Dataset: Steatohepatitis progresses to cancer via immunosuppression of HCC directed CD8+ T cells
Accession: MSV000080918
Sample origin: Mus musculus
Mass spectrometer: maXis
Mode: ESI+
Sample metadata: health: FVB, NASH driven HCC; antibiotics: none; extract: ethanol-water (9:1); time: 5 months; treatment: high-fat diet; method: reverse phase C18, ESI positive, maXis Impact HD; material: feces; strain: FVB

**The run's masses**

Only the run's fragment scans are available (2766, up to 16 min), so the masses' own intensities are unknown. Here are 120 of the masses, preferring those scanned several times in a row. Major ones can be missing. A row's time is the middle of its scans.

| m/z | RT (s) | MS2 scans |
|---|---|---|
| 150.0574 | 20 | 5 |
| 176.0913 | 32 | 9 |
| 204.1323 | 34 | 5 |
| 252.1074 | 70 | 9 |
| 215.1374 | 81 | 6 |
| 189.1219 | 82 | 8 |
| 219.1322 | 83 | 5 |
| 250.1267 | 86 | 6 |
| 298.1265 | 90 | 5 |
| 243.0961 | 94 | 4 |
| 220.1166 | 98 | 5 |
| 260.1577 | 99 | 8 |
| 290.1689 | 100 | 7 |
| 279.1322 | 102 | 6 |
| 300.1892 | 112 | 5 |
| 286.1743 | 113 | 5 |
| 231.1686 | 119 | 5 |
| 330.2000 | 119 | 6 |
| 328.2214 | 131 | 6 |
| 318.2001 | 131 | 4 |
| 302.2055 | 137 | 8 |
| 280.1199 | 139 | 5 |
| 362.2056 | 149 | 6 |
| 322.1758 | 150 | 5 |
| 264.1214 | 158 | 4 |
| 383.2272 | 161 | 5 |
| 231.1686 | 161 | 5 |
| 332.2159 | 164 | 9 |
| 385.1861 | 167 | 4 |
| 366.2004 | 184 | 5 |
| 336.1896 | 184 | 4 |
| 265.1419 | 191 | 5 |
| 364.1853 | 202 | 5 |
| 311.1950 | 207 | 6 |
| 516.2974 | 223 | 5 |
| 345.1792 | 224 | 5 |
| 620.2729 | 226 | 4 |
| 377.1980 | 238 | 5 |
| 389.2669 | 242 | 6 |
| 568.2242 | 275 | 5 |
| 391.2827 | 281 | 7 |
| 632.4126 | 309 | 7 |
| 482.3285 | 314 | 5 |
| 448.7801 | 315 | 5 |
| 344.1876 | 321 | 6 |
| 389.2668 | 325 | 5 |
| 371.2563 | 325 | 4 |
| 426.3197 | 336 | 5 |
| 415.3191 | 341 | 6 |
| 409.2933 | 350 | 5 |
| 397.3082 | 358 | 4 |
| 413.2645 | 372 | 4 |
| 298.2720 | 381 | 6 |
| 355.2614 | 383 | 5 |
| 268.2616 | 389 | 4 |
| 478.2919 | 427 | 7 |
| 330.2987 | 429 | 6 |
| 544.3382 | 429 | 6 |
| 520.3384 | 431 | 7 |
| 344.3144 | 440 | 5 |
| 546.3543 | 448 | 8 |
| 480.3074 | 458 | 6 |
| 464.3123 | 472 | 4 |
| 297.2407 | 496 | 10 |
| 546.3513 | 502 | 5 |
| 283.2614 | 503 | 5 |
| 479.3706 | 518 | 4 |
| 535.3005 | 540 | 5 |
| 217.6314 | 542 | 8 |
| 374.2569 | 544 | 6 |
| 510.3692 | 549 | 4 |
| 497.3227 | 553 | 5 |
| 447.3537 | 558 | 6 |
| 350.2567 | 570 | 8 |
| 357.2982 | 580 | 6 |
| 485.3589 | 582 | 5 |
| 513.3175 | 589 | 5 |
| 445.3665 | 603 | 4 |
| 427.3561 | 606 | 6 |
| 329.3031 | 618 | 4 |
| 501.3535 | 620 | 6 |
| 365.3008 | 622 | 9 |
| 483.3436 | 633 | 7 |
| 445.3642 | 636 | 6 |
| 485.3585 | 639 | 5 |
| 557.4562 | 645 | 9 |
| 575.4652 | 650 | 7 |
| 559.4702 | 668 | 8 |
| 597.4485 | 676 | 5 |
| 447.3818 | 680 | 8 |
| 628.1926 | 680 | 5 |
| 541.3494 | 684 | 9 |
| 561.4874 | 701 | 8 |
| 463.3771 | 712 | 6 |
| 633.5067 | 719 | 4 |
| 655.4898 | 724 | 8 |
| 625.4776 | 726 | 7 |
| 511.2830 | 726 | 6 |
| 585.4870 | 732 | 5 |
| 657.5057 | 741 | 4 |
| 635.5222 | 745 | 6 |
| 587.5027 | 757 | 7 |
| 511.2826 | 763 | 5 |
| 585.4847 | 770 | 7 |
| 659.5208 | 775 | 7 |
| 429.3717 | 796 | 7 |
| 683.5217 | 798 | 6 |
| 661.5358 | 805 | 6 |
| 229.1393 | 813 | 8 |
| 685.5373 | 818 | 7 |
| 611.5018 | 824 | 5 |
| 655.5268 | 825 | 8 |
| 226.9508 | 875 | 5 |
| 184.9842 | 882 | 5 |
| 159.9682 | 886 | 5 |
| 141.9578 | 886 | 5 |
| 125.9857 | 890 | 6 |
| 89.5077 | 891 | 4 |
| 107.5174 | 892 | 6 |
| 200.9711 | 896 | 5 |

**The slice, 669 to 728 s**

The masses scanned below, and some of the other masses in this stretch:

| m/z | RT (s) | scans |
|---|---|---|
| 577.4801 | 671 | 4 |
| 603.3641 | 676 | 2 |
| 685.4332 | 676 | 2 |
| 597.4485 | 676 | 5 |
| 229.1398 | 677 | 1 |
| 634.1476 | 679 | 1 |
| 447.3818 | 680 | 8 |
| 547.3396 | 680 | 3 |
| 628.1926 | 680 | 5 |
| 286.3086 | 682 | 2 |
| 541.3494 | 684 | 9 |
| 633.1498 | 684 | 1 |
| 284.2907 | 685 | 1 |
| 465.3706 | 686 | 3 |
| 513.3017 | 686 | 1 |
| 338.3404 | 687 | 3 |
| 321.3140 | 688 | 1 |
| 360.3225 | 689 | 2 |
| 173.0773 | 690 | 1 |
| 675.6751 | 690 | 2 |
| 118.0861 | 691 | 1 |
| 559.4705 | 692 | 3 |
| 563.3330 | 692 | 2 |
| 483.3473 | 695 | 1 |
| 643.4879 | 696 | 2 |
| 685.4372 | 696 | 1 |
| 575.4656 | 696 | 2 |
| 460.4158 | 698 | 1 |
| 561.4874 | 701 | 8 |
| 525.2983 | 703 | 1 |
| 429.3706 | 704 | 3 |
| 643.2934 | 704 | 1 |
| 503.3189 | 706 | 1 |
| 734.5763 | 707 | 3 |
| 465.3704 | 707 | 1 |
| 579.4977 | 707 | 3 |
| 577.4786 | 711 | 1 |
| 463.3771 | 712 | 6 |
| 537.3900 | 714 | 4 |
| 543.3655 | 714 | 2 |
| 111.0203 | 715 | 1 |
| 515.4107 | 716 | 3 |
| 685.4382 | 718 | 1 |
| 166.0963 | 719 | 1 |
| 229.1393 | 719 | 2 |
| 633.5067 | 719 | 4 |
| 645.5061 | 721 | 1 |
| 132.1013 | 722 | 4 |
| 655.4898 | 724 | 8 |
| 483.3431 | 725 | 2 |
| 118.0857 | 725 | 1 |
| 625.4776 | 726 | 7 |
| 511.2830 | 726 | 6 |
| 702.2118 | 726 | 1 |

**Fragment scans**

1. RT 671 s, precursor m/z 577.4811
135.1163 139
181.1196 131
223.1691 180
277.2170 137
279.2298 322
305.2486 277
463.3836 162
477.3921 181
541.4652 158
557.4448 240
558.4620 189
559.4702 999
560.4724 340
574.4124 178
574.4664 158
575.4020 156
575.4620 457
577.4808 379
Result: Ion formula probably C36H65O5+.
Peak formulas, by exact mass: 135.1163 C10H15+; 181.1196 C11H17O2+; 223.1691 C14H23O2+; 277.2170 C18H29O2+; 279.2298 C18H31O2+; 305.2486 C20H33O2+; 477.3921 C30H53O4+; 559.4702 C36H63O4+; 577.4808 C36H65O5+ (precursor)

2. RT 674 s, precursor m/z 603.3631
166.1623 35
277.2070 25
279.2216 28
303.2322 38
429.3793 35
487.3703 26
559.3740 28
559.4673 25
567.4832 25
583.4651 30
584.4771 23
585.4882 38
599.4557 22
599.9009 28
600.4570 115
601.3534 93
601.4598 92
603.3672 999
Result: Mass differences fit CO2 to 559.3740. Formula: undetermined. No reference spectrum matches.

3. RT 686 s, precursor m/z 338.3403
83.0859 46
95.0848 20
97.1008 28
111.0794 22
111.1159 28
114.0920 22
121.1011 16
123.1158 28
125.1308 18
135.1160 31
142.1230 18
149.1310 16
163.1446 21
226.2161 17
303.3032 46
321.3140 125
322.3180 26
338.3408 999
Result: FA 22:1 amide, C22H43NO, [M+H]+ (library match). The chain is known only by its carbons and double bonds.
Peak formulas, by exact mass: 83.0859 C6H11+; 95.0848 C7H11+; 97.1008 C7H13+; 111.0794 C7H11O+; 111.1159 C8H15+; 114.0920 C6H12NO+; 121.1011 C9H13+; 123.1158 C9H15+; 125.1308 C9H17+; 135.1160 C10H15+; 142.1230 C8H16NO+; 149.1310 C11H17+; 226.2161 C14H28NO+; 303.3032 C22H39+; 321.3140 C22H41O+; 338.3408 C22H44NO+ (precursor)

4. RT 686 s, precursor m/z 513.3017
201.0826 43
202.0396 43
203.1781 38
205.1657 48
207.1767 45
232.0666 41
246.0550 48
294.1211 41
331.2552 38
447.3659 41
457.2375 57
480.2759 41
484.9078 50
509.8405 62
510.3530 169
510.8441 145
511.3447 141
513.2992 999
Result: Mass differences fit C4H8 to 457.2375. Formula: undetermined. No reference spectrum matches.

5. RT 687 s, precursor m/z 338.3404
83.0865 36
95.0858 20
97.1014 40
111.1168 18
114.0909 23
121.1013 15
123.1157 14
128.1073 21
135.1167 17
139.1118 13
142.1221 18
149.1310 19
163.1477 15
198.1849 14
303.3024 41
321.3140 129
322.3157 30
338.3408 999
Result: FA 22:1 amide, C22H43NO, [M+H]+ (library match). The chain is known only by its carbons and double bonds. Compound class: fatty acid amide.
Peak formulas, by exact mass: 83.0865 C6H11+; 95.0858 C7H11+; 97.1014 C7H13+; 111.1168 C8H15+; 114.0909 C6H12NO+; 121.1013 C9H13+; 123.1157 C9H15+; 128.1073 C7H14NO+; 135.1167 C10H15+; 139.1118 C9H15O+; 142.1221 C8H16NO+; 149.1310 C11H17+; 163.1477 C12H19+; 198.1849 C12H24NO+; 303.3024 C22H39+; 321.3140 C22H41O+; 338.3408 C22H44NO+ (precursor)

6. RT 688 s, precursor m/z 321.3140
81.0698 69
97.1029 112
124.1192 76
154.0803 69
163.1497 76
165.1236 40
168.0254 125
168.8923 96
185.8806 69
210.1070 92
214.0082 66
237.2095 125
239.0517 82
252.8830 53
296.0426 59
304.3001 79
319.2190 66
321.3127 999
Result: Appears at about the same time as scan 3, and together they fit one molecule, C22H43NO, as [M+H]+ there and [M+H-NH3]+ here. That would make the ion C22H41O+.

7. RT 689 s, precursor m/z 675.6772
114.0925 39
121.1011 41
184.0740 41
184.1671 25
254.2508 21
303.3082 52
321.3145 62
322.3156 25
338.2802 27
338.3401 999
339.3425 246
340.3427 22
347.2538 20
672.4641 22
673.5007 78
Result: Elutes with scan 3, and together they fit one molecule, C22H43NO, as [M+H]+ there and [2M+H]+ here. That would make the ion C44H87N2O2+.
Peak formulas, by exact mass: 121.1011 C9H13+; 321.3145 C22H41O+; 338.3401 C22H44NO+

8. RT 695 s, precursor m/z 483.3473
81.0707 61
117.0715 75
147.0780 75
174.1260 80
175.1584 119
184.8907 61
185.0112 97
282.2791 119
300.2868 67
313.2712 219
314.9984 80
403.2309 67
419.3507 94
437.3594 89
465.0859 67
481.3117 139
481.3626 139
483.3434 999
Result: Fragments with one fitting formula: 81.0707 C6H9+. Formula: undetermined. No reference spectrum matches.

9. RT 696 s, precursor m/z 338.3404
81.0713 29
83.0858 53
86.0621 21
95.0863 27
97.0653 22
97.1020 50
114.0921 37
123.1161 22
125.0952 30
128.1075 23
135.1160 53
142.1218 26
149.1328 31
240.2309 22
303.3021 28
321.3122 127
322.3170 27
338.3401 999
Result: Ion C22H44NO+, likely [M+H]+ of C22H43NO; structure open. Class: Fatty Acyls.
Peak formulas, by exact mass: 83.0858 C6H11+; 95.0863 C7H11+; 97.0653 C6H9O+; 97.1020 C7H13+; 114.0921 C6H12NO+; 123.1161 C9H15+; 125.0952 C8H13O+; 128.1075 C7H14NO+; 135.1160 C10H15+; 142.1218 C8H16NO+; 149.1328 C11H17+; 240.2309 C15H30NO+; 303.3021 C22H39+; 321.3122 C22H41O+; 338.3401 C22H44NO+ (precursor)

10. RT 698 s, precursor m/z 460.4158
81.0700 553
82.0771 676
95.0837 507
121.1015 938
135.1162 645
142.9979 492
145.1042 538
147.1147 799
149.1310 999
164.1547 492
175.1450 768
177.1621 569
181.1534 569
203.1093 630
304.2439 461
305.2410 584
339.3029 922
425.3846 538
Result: Ion formula probably C30H54NO2+. This scan alone may not settle the call. Some main peaks are unassigned, so the spectrum may be mixed.

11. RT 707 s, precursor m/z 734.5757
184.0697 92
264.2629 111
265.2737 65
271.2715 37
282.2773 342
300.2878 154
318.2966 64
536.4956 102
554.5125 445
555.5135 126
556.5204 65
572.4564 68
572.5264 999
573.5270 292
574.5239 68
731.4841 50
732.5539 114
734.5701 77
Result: Ion C40H80NO10+, likely [M+H]+ of C40H79NO10; structure open. Class: Sphingolipids.
Peak formulas, by exact mass: 282.2773 C18H36NO+; 300.2878 C18H38NO2+; 318.2966 C18H40NO3+; 554.5125 C34H68NO4+; 572.5264 C34H70NO5+; 734.5701 C40H80NO10+ (precursor)

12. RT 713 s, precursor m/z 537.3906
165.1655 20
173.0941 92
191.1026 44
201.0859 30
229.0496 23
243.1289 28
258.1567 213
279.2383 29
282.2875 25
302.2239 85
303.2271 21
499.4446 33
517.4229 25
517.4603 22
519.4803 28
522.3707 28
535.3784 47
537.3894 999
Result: Ion formula probably C33H54NaO4+. Another ion of the same compound would help confirm this.
Peak formulas, by exact mass: 191.1026 C10H16NaO2+; 201.0859 C11H14NaO2+; 537.3894 C33H54NaO4+ (precursor)

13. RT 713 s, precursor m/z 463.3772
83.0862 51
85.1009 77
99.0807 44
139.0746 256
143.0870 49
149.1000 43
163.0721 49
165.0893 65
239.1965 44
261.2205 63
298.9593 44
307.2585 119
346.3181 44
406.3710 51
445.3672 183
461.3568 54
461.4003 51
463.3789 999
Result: Ion formula probably C29H51O4+.

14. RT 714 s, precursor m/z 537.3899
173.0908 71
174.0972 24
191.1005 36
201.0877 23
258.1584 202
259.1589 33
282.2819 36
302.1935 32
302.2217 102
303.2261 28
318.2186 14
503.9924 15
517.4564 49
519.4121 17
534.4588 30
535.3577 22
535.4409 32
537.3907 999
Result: Ion formula probably C33H54NaO4+. Another ion of the same compound would help confirm this.

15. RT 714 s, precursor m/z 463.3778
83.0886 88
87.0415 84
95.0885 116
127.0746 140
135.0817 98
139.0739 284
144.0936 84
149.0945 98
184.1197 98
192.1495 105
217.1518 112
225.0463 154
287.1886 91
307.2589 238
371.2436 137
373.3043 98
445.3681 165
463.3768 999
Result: Ion formula probably C29H51O4+.

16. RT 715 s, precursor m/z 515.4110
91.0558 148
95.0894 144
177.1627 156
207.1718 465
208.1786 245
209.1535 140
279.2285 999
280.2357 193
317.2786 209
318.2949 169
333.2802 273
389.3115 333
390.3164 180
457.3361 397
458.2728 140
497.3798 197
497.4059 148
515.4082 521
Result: Ion formula probably C33H55O4+. This scan alone may not settle the call.

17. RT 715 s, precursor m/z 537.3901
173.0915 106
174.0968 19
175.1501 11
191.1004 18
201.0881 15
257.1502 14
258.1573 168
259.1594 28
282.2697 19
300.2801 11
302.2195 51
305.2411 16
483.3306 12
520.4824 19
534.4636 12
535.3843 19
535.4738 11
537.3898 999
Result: Ion formula probably C33H54NaO4+. Another ion of the same compound would help confirm this.
Peak formulas, by exact mass: 173.0915 C10H14NaO+; 305.2411 C18H34NaO2+; 537.3898 C33H54NaO4+ (precursor)

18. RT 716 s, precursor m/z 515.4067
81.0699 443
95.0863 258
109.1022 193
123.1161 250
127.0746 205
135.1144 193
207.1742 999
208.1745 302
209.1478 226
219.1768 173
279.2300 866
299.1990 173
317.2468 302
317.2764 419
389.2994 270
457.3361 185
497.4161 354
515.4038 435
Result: Ion formula probably C33H55O4+. This scan alone may not settle the call.
Peak formulas, by exact mass: 81.0699 C6H9+; 95.0863 C7H11+; 123.1161 C9H15+; 127.0746 C7H11O2+; 207.1742 C14H23O+; 279.2300 C18H31O2+; 299.1990 C20H27O2+; 317.2468 C21H33O2+; 389.2994 C25H41O3+; 515.4038 C33H55O4+ (precursor)

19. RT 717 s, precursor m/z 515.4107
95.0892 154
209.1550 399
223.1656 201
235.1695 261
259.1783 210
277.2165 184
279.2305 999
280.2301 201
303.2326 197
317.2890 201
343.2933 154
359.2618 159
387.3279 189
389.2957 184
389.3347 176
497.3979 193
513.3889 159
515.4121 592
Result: Ion formula probably C33H55O4+. This scan alone may not settle the call.

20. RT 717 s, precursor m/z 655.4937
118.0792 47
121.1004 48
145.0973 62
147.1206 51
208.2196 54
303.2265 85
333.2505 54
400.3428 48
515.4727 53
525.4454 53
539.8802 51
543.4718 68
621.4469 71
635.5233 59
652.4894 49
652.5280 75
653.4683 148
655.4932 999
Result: Ion formula probably C39H68NaO6+. Another ion of the same compound would help confirm this.

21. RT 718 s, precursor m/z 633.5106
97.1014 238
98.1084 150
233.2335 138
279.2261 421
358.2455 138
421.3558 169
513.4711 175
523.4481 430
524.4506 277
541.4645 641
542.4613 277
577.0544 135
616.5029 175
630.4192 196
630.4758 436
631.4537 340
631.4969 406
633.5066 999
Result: Ion formula probably C39H69O6+. This scan alone may not settle the call.

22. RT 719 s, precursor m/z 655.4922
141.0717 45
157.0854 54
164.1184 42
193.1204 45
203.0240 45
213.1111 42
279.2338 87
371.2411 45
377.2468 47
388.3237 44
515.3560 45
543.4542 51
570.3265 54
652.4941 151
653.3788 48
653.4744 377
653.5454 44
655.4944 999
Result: Ion formula probably C41H67O6+.

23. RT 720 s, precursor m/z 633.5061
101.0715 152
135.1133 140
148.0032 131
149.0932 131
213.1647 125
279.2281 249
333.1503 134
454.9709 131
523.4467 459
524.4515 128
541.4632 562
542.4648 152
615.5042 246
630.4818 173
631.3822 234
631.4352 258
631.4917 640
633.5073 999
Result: Ion formula probably C39H69O6+.

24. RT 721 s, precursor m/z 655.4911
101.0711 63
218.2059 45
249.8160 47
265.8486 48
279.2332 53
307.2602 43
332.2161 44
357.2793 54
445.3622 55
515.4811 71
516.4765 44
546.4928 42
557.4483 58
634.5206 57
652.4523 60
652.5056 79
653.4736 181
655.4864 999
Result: Ion formula probably C39H68NaO6+. Another ion of the same compound would help confirm this.

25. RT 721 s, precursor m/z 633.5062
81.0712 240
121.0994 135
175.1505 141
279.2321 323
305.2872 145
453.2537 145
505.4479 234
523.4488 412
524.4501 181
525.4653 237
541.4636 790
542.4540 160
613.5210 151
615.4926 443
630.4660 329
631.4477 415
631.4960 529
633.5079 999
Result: Ion formula probably C39H69O6+.

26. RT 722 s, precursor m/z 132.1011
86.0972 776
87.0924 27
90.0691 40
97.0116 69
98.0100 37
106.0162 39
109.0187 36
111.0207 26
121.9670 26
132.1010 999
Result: Ion C6H14NO2+, likely [M+H]+ of C6H13NO2; structure open. This scan alone may not settle the call.
Peak formulas, by exact mass: 86.0972 C5H12N+; 132.1010 C6H14NO2+ (precursor)
Ranked candidates for C6H13NO2 [M+H]+: Leucine, CC(C)CC(N)C(=O)O 0.29; Isoleucine, CCC(C)C(N)C(=O)O 0.03; other 0.68

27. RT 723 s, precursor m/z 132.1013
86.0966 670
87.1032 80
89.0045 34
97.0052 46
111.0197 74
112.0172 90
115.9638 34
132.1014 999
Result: Tentatively Leucine, CC(C)CC(N)C(=O)O or a related isomer (C6H13NO2, [M+H]+). Class: Carboxylic acids and derivatives.
Peak formulas, by exact mass: 86.0966 C5H12N+; 132.1014 C6H14NO2+ (precursor)

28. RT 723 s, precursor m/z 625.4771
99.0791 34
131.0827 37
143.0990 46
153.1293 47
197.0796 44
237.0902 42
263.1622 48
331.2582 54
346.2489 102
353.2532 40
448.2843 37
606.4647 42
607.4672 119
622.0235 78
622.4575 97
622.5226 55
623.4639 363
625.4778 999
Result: Ion formula probably C40H65O5+. This scan alone may not settle the call.

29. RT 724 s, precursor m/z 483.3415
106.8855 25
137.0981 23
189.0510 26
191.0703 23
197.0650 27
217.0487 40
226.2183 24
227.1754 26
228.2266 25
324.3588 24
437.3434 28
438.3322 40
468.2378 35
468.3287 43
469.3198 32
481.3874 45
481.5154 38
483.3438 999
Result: Ion formula probably C31H47O4+. This scan alone may not settle the call.

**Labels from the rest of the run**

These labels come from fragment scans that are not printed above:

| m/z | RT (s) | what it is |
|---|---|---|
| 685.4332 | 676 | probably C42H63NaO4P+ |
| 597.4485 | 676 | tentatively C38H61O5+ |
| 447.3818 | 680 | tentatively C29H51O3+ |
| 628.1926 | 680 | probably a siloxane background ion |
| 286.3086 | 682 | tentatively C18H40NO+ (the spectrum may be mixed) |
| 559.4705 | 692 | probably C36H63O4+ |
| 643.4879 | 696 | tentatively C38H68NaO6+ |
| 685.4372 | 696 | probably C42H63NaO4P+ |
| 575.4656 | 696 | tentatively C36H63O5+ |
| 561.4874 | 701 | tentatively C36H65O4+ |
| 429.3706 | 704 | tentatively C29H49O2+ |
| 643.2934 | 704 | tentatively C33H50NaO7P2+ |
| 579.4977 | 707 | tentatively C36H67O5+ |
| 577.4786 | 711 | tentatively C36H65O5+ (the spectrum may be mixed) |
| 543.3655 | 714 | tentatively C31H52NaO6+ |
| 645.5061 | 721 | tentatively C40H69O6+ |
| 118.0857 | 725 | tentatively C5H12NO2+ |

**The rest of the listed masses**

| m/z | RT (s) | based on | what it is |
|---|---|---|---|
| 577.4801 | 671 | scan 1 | tentatively C36H65O5+ |
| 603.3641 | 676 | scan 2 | unassigned |
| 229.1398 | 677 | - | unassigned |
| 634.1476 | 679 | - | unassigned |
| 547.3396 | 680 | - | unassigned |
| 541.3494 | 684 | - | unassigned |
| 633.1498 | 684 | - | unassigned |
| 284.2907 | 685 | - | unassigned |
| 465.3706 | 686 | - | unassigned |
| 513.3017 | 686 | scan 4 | unassigned |
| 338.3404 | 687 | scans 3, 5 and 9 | putatively FA 22:1 amide, C22H43NO [M+H]+, usually a lab contaminant |
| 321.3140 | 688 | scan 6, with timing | probably [M+H-NH3]+ of the molecule that gives 338.3404 (putatively FA 22:1 amide), usually a lab contaminant |
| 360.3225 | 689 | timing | probably [M+Na]+ of the molecule that gives 338.3404 (putatively FA 22:1 amide), usually a lab contaminant |
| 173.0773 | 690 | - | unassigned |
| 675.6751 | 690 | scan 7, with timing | probably [2M+H]+ of the molecule that gives 338.3404 (putatively FA 22:1 amide), usually a lab contaminant |
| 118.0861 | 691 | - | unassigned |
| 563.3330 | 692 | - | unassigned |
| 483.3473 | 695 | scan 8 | unassigned |
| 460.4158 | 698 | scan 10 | tentatively C30H54NO2+ (the spectrum may be mixed) |
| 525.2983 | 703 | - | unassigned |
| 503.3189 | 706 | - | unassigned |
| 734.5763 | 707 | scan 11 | probably C40H79NO10 [M+H]+ |
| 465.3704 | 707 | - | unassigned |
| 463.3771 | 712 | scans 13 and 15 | tentatively C29H51O4+ |
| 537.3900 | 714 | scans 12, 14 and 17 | tentatively C33H54NaO4+ |
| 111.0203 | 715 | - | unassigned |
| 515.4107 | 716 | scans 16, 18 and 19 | tentatively C33H55O4+ |
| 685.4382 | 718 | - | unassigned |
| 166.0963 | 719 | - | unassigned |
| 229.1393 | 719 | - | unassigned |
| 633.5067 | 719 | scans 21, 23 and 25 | tentatively C39H69O6+ |
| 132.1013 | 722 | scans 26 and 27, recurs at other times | tentatively Leucine or an isomer, C6H13NO2 [M+H]+ (perhaps background, or a peak's tail) |
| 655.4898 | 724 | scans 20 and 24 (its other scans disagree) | tentatively C39H68NaO6+ |
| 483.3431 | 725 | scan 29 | tentatively C31H47O4+ |
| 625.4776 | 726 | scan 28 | tentatively C40H65O5+ |
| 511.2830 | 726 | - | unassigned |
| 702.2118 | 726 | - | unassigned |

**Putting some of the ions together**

- At 687 s, 4 masses probably come from one molecule, putatively FA 22:1 amide (C22H43NO), usually a lab contaminant: 338.3404 [M+H]+, 360.3225 [M+Na]+, 675.6751 [2M+H]+ and 321.3140 [M+H-NH3]+.